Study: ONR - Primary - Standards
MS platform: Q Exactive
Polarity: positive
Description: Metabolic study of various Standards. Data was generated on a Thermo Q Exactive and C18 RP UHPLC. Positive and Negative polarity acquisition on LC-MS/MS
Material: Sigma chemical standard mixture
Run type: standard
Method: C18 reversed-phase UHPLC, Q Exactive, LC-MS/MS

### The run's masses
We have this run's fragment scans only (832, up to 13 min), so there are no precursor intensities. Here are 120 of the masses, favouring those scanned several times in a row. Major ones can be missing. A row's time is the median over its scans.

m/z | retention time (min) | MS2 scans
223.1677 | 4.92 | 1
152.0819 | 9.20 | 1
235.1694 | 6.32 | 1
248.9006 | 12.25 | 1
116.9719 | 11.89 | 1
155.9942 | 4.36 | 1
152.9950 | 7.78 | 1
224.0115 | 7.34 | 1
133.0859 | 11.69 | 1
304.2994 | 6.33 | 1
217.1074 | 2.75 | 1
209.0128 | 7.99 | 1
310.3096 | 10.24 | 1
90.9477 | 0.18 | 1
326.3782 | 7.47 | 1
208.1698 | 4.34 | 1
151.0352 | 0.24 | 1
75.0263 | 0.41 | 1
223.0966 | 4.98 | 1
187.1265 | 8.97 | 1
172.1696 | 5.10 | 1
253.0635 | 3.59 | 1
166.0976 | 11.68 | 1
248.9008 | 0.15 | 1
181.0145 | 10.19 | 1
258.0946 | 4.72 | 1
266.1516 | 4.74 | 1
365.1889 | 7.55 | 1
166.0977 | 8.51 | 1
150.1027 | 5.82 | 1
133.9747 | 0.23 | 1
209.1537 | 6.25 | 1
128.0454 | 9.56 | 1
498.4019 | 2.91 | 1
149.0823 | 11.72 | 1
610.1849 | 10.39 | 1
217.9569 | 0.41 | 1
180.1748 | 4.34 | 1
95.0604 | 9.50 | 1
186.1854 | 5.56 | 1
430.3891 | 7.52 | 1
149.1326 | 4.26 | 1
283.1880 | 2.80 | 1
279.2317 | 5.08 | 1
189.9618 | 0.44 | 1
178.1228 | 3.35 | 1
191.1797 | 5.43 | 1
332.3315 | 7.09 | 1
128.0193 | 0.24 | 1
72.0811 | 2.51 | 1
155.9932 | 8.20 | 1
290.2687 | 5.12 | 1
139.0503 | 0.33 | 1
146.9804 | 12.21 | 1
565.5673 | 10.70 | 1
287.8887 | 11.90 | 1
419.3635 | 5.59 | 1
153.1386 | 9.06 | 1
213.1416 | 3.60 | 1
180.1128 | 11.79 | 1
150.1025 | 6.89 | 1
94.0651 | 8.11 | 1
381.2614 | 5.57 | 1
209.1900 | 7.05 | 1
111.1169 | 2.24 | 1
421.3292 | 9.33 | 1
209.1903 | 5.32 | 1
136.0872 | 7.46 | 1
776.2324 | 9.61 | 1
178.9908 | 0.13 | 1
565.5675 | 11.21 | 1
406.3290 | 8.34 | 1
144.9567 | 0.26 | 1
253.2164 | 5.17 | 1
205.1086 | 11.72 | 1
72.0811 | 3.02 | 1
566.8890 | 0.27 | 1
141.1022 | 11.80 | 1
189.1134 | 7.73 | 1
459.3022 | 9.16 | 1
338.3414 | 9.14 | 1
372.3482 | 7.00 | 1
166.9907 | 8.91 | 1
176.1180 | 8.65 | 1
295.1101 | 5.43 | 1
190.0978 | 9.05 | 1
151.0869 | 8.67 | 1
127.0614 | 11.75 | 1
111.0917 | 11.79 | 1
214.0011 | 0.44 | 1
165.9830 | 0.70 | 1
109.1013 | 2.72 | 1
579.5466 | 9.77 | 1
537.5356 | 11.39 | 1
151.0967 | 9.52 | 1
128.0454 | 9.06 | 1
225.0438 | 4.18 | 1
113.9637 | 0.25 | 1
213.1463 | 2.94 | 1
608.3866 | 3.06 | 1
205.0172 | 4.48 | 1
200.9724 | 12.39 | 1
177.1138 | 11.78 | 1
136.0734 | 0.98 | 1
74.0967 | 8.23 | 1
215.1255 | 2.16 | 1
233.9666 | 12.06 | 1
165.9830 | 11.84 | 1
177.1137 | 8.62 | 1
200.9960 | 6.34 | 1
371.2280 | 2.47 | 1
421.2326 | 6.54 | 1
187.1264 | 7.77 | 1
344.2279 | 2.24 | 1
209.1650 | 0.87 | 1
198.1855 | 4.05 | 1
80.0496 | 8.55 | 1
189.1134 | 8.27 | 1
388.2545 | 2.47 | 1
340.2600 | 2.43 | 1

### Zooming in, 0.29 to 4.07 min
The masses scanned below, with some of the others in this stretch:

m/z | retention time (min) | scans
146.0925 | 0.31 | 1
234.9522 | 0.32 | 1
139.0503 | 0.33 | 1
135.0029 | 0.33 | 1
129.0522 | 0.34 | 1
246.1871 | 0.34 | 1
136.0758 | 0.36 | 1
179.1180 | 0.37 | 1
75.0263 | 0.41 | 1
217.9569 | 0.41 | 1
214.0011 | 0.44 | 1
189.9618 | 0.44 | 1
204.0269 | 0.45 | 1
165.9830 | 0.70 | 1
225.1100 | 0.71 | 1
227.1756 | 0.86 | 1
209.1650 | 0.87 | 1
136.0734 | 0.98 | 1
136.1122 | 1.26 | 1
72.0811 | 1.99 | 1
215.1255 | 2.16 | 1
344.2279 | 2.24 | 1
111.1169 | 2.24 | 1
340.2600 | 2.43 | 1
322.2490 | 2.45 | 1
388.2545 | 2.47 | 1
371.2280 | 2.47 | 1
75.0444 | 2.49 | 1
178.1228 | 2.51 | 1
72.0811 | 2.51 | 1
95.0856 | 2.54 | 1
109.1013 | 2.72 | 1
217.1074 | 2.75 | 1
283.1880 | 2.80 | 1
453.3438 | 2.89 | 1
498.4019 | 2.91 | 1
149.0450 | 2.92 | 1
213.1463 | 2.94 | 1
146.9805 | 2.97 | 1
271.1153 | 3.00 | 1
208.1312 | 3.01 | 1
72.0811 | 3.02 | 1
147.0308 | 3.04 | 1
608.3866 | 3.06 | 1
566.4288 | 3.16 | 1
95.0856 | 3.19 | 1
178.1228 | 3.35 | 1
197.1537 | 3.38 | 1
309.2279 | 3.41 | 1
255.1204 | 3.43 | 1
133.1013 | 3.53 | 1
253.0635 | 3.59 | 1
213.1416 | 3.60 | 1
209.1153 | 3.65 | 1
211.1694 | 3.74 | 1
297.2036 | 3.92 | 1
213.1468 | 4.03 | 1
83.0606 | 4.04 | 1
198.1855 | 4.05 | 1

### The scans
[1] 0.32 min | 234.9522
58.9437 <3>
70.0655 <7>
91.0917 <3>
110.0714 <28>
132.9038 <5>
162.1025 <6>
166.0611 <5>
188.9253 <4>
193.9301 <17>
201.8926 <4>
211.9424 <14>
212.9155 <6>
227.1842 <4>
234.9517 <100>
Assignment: Unknown.

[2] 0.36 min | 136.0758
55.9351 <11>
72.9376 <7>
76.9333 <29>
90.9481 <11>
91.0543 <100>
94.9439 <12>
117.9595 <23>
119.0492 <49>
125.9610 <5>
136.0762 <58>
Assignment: Ion formula C8H10NO+; adduct and structure open.
Peak formulas, by exact mass:
- 91.0543 C7H7+
- 119.0492 C8H7O+
- 136.0762 C8H10NO+ precursor

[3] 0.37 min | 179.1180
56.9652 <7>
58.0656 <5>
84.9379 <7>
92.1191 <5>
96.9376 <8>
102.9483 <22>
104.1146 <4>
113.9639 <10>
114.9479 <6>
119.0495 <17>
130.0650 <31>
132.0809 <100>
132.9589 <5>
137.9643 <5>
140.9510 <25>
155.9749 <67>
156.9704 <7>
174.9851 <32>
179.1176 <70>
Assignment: No confident match or formula.

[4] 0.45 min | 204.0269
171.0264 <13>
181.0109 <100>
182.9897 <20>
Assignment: Ion formula probably C8H7NNaO4+. This ion alone may not settle the call. Some main peaks are unassigned, so the spectrum may be mixed.

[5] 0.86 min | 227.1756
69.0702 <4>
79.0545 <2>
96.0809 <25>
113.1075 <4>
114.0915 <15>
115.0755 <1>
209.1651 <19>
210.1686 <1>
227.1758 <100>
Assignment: Ion formula C12H23N2O2+; adduct and structure open.
Peak formulas, by exact mass:
- 69.0702 C5H9+
- 79.0545 C6H7+
- 96.0809 C6H10N+
- 113.1075 C6H13N2+
- 114.0915 C6H12NO+
- 115.0755 C6H11O2+
- 209.1651 C12H21N2O+
- 227.1758 C12H23N2O2+ precursor

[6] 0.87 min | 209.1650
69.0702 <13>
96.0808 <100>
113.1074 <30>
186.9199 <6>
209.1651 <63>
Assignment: Ion formula C12H21N2O+; adduct and structure open.
Peak formulas, by exact mass:
- 69.0702 C5H9+
- 96.0808 C6H10N+
- 113.1074 C6H13N2+
- 209.1651 C12H21N2O+ precursor
Possible structures for C12H20N2O [M+H]+ (probability):
- 1-(3,4,5,6-tetrahydro-2H-azepin-7-yl)azepan-2-one, O=C1CCCCCN1C1=NCCCCC1 0.12
- other 0.88

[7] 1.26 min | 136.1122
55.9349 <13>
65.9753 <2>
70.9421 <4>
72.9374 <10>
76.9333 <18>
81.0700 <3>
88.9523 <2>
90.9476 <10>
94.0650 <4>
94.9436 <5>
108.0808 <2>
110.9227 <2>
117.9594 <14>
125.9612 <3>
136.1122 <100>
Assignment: Ion formula probably C9H14N+.

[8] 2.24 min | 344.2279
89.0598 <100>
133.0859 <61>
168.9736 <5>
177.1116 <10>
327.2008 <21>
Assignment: heptaethylene glycol, OCCOCCOCCOCCOCCOCCOCCO; C14H30O8, [M+NH4]+. No standard was run. Likely class: Organooxygen compounds.
Peak formulas, by exact mass:
- 89.0598 C4H9O2+ (*CCOCCO)
- 133.0859 C6H13O3+ (*CCOCCOCCO)
- 177.1116 C8H17O4+ (*CCOCCOCCOCCO)
- 327.2008 C14H31O8+
Possible structures for C14H30O8 [M+NH4]+ (probability):
- heptaethylene glycol, OCCOCCOCCOCCOCCOCCOCCO 0.96
- other 0.04

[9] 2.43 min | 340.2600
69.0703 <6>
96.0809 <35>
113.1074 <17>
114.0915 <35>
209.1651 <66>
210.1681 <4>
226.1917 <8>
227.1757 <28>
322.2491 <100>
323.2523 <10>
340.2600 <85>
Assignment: Ion formula C18H34N3O3+; adduct and structure open. Likely class: Lactams.
Peak formulas, by exact mass:
- 69.0703 C5H9+
- 96.0809 C6H10N+
- 113.1074 C6H13N2+
- 114.0915 C6H12NO+
- 209.1651 C12H21N2O+
- 226.1917 C12H24N3O+
- 227.1757 C12H23N2O2+
- 322.2491 C18H32N3O2+
- 340.2600 C18H34N3O3+ precursor

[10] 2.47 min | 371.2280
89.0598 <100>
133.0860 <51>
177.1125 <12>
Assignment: Octaethylene glycol, OCCOCCOCCOCCOCCOCCOCCOCCO; C16H34O9, [M+H]+. No standard was run. Likely class: Organooxygen compounds.
Peak formulas, by exact mass:
- 89.0598 C4H9O2+ (*CCOCCO)
- 133.0860 C6H13O3+ (*CCOCCOCCO)
- 177.1125 C8H17O4+ (*CCOCCOCCOCCO)
Possible structures for C16H34O9 [M+H]+ (probability):
- Octaethylene glycol, OCCOCCOCCOCCOCCOCCOCCOCCO 0.92
- other 0.08

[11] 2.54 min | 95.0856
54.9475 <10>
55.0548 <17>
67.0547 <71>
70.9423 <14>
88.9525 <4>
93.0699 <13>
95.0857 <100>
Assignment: Ion formula C7H11+; adduct and structure open.
Peak formulas, by exact mass:
- 55.0548 C4H7+
- 67.0547 C5H7+
- 95.0857 C7H11+ precursor

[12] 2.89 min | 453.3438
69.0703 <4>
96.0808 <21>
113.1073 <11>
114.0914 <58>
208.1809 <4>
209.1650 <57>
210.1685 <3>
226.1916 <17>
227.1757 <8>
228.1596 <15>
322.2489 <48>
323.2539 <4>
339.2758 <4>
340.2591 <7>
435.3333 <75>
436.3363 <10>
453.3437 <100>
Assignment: Ion formula C24H45N4O4+; adduct and structure open. Likely class: Lactams.
Peak formulas, by exact mass:
- 69.0703 C5H9+
- 96.0808 C6H10N+
- 113.1073 C6H13N2+
- 114.0914 C6H12NO+
- 208.1809 C12H22N3+
- 209.1650 C12H21N2O+
- 226.1916 C12H24N3O+
- 227.1757 C12H23N2O2+
- 228.1596 C12H22NO3+
- 322.2489 C18H32N3O2+
- 339.2758 C18H35N4O2+
- 340.2591 C18H34N3O3+
- 435.3333 C24H43N4O3+
- 453.3437 C24H45N4O4+ precursor

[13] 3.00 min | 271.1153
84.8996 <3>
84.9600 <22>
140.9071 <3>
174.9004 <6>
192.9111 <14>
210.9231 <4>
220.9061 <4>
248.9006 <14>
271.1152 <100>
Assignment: Likely inorganic or metal-containing ion.

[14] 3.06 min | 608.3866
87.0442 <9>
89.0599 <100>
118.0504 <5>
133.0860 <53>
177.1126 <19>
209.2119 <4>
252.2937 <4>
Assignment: HO-PEG13-OH, OCCOCCOCCOCCOCCOCCOCCOCCOCCOCCOCCOCCOCCO; C26H54O14, [M+NH4]+. No standard was run. Likely class: Organooxygen compounds.
Peak formulas, by exact mass:
- 87.0442 C4H7O2+
- 89.0599 C4H9O2+ (*CCOCCO)
- 133.0860 C6H13O3+ (*CCOCCOCCO)
- 177.1126 C8H17O4+ (*CCOCCOCCOCCO)
Possible structures for C26H54O14 [M+NH4]+ (probability):
- HO-PEG13-OH, OCCOCCOCCOCCOCCOCCOCCOCCOCCOCCOCCOCCOCCO 0.96
- other 0.04

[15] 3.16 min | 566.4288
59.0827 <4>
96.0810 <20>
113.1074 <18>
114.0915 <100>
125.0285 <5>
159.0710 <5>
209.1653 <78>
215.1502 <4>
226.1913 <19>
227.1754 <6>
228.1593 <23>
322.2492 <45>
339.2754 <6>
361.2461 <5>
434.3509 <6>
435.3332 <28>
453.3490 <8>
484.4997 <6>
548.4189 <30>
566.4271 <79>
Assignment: [M+H]+ of C30H55N5O5; best candidate, uncertain: O=C1CCCCCNC(=O)CCCCCNC(=O)CCCCCNC(=O)CCCCCNC(=O)CCCCCN1.
Peak formulas, by exact mass:
- 96.0810 C6H10N+
- 113.1074 C6H13N2+
- 114.0915 C6H12NO+
- 209.1653 C12H21N2O+
- 215.1502 C9H19N4O2+
- 226.1913 C12H24N3O+
- 227.1754 C12H23N2O2+
- 228.1593 C12H22NO3+
- 322.2492 C18H32N3O2+
- 339.2754 C18H35N4O2+
- 361.2461 C16H33N4O5+
- 435.3332 C24H43N4O3+
- 453.3490 C29H45N2O2+
- 548.4189 C30H54N5O4+
- 566.4271 C30H56N5O5+ precursor
Possible structures for C30H55N5O5 [M+H]+ (probability):
- O=C1CCCCCNC(=O)CCCCCNC(=O)CCCCCNC(=O)CCCCCNC(=O)CCCCCN1 0.57
- other 0.43

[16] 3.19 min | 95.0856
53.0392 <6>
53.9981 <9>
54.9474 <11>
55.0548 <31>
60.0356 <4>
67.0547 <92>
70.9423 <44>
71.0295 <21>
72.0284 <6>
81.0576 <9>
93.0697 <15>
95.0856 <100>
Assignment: Ion formula C7H11+; adduct and structure open.
Peak formulas, by exact mass:
- 53.0392 C4H5+
- 55.0548 C4H7+
- 67.0547 C5H7+
- 95.0856 C7H11+ precursor

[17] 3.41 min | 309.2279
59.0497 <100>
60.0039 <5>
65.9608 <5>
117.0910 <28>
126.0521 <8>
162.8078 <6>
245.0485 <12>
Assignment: Likely formula C15H32O6 ([M+H]+, ion C15H33O6+). Likely class: Organooxygen compounds.
Peak formulas, by exact mass:
- 59.0497 C3H7O+
- 117.0910 C6H13O2+
Possible structures for C15H32O6 [M+H]+ (probability):
- PPG (5), CC(O)COC(C)COC(C)COC(C)COC(C)CO 0.28
- CC(O)COCC(C)OC(C)COCC(C)OC(C)CO 0.08
- CC(O)COC(C)COCC(C)OCC(C)OCC(C)O 0.04
- OCCCOCCCOCCCOCCCOCCCO 0.03
- other 0.57

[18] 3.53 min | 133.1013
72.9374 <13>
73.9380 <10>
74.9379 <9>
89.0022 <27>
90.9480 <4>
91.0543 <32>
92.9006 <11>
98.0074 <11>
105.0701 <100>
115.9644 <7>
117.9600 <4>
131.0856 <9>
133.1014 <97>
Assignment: Ion formula C10H13+; adduct and structure open. A better scan would help confirm this.
Peak formulas, by exact mass:
- 91.0543 C7H7+
- 105.0701 C8H9+
- 133.1014 C10H13+ precursor

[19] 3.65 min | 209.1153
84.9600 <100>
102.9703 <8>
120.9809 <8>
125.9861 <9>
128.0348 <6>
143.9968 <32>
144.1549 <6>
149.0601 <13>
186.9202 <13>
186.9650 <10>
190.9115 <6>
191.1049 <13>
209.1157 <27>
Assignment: Precursor loses H2O to 191.1049.

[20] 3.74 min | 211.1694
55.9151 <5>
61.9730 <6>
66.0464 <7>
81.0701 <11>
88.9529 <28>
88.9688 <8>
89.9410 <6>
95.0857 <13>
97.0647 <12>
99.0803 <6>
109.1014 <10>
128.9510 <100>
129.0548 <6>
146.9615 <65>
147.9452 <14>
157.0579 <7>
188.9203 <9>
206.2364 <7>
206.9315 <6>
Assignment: Ion formula probably C13H23O2+. This spectrum alone may not be enough to confirm it. Some main peaks are unassigned, so the spectrum may be mixed.

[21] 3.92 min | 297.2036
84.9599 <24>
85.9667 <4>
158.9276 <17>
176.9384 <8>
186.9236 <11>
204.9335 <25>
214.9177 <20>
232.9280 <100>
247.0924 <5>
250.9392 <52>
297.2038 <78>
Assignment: Likely inorganic or metal-containing ion.

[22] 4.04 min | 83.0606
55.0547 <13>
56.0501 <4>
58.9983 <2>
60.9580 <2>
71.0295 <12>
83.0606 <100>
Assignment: Ion formula probably C4H7N2+. A better scan would help confirm this.

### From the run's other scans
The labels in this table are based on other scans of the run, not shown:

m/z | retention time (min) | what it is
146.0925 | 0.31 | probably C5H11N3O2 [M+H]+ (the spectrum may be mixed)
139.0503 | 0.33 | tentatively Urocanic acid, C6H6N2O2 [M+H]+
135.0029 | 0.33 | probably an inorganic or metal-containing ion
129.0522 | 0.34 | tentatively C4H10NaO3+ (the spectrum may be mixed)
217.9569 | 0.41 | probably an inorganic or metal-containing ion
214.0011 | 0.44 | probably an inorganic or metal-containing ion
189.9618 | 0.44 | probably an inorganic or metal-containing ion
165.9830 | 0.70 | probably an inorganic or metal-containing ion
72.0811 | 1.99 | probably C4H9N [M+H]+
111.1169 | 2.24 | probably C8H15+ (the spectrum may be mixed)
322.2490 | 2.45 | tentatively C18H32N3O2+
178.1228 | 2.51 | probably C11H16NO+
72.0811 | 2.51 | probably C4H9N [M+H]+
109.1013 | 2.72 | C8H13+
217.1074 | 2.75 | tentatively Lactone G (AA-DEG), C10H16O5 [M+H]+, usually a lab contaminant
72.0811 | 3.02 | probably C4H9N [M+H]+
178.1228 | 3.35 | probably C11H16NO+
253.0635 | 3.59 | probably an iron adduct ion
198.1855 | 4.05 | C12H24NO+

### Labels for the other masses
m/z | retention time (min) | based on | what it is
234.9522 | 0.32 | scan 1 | not assigned
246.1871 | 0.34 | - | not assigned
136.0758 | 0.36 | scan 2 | C8H10NO+
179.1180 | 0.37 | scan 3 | not assigned
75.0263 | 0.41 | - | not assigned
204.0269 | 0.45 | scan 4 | tentatively C8H7NNaO4+ (the spectrum may be mixed)
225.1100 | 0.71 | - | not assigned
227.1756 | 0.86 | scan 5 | C12H23N2O2+
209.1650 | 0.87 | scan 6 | C12H21N2O+
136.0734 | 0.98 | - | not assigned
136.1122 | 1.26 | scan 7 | tentatively C9H14N+
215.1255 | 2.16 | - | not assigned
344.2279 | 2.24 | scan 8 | heptaethylene glycol, C14H30O8 [M+NH4]+, usually a lab contaminant
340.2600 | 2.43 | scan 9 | C18H34N3O3+
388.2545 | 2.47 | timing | probably [M+NH4]+ of the molecule that gives 371.2280 (Octaethylene glycol), usually a lab contaminant
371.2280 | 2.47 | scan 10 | Octaethylene glycol, C16H34O9 [M+H]+, usually a lab contaminant
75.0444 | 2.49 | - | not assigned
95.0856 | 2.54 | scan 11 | C7H11+
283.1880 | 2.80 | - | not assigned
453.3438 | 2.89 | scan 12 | C24H45N4O4+
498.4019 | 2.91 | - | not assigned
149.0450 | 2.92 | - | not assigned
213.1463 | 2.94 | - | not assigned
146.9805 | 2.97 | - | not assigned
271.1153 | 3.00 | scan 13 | probably an inorganic or metal-containing ion
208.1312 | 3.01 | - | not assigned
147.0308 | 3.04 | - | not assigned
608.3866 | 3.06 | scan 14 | HO-PEG13-OH, C26H54O14 [M+NH4]+, usually a lab contaminant
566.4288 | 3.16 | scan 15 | tentatively O=C1CCCCCNC(=O)CCCCCNC(=O)CCCCCNC(=O)CCCCCNC(=O)CCCCCN1, C30H55N5O5 [M+H]+, usually a lab contaminant
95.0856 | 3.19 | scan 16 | C7H11+
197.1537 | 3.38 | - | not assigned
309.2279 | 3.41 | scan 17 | probably C15H32O6 [M+H]+
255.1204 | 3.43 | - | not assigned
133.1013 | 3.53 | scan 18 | probably C10H13+
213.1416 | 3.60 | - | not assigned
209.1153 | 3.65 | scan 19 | not assigned
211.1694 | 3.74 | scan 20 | tentatively C13H23O2+ (the spectrum may be mixed)
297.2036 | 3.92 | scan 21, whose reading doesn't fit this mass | not assigned
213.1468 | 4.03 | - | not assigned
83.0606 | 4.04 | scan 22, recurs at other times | tentatively C4H7N2+ (perhaps background, or a peak's tail)

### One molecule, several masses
- At 2.47 min, 2 masses probably come from one molecule, Octaethylene glycol (C16H34O9), usually a lab contaminant: 371.2280 [M+H]+ and 388.2545 [M+NH4]+.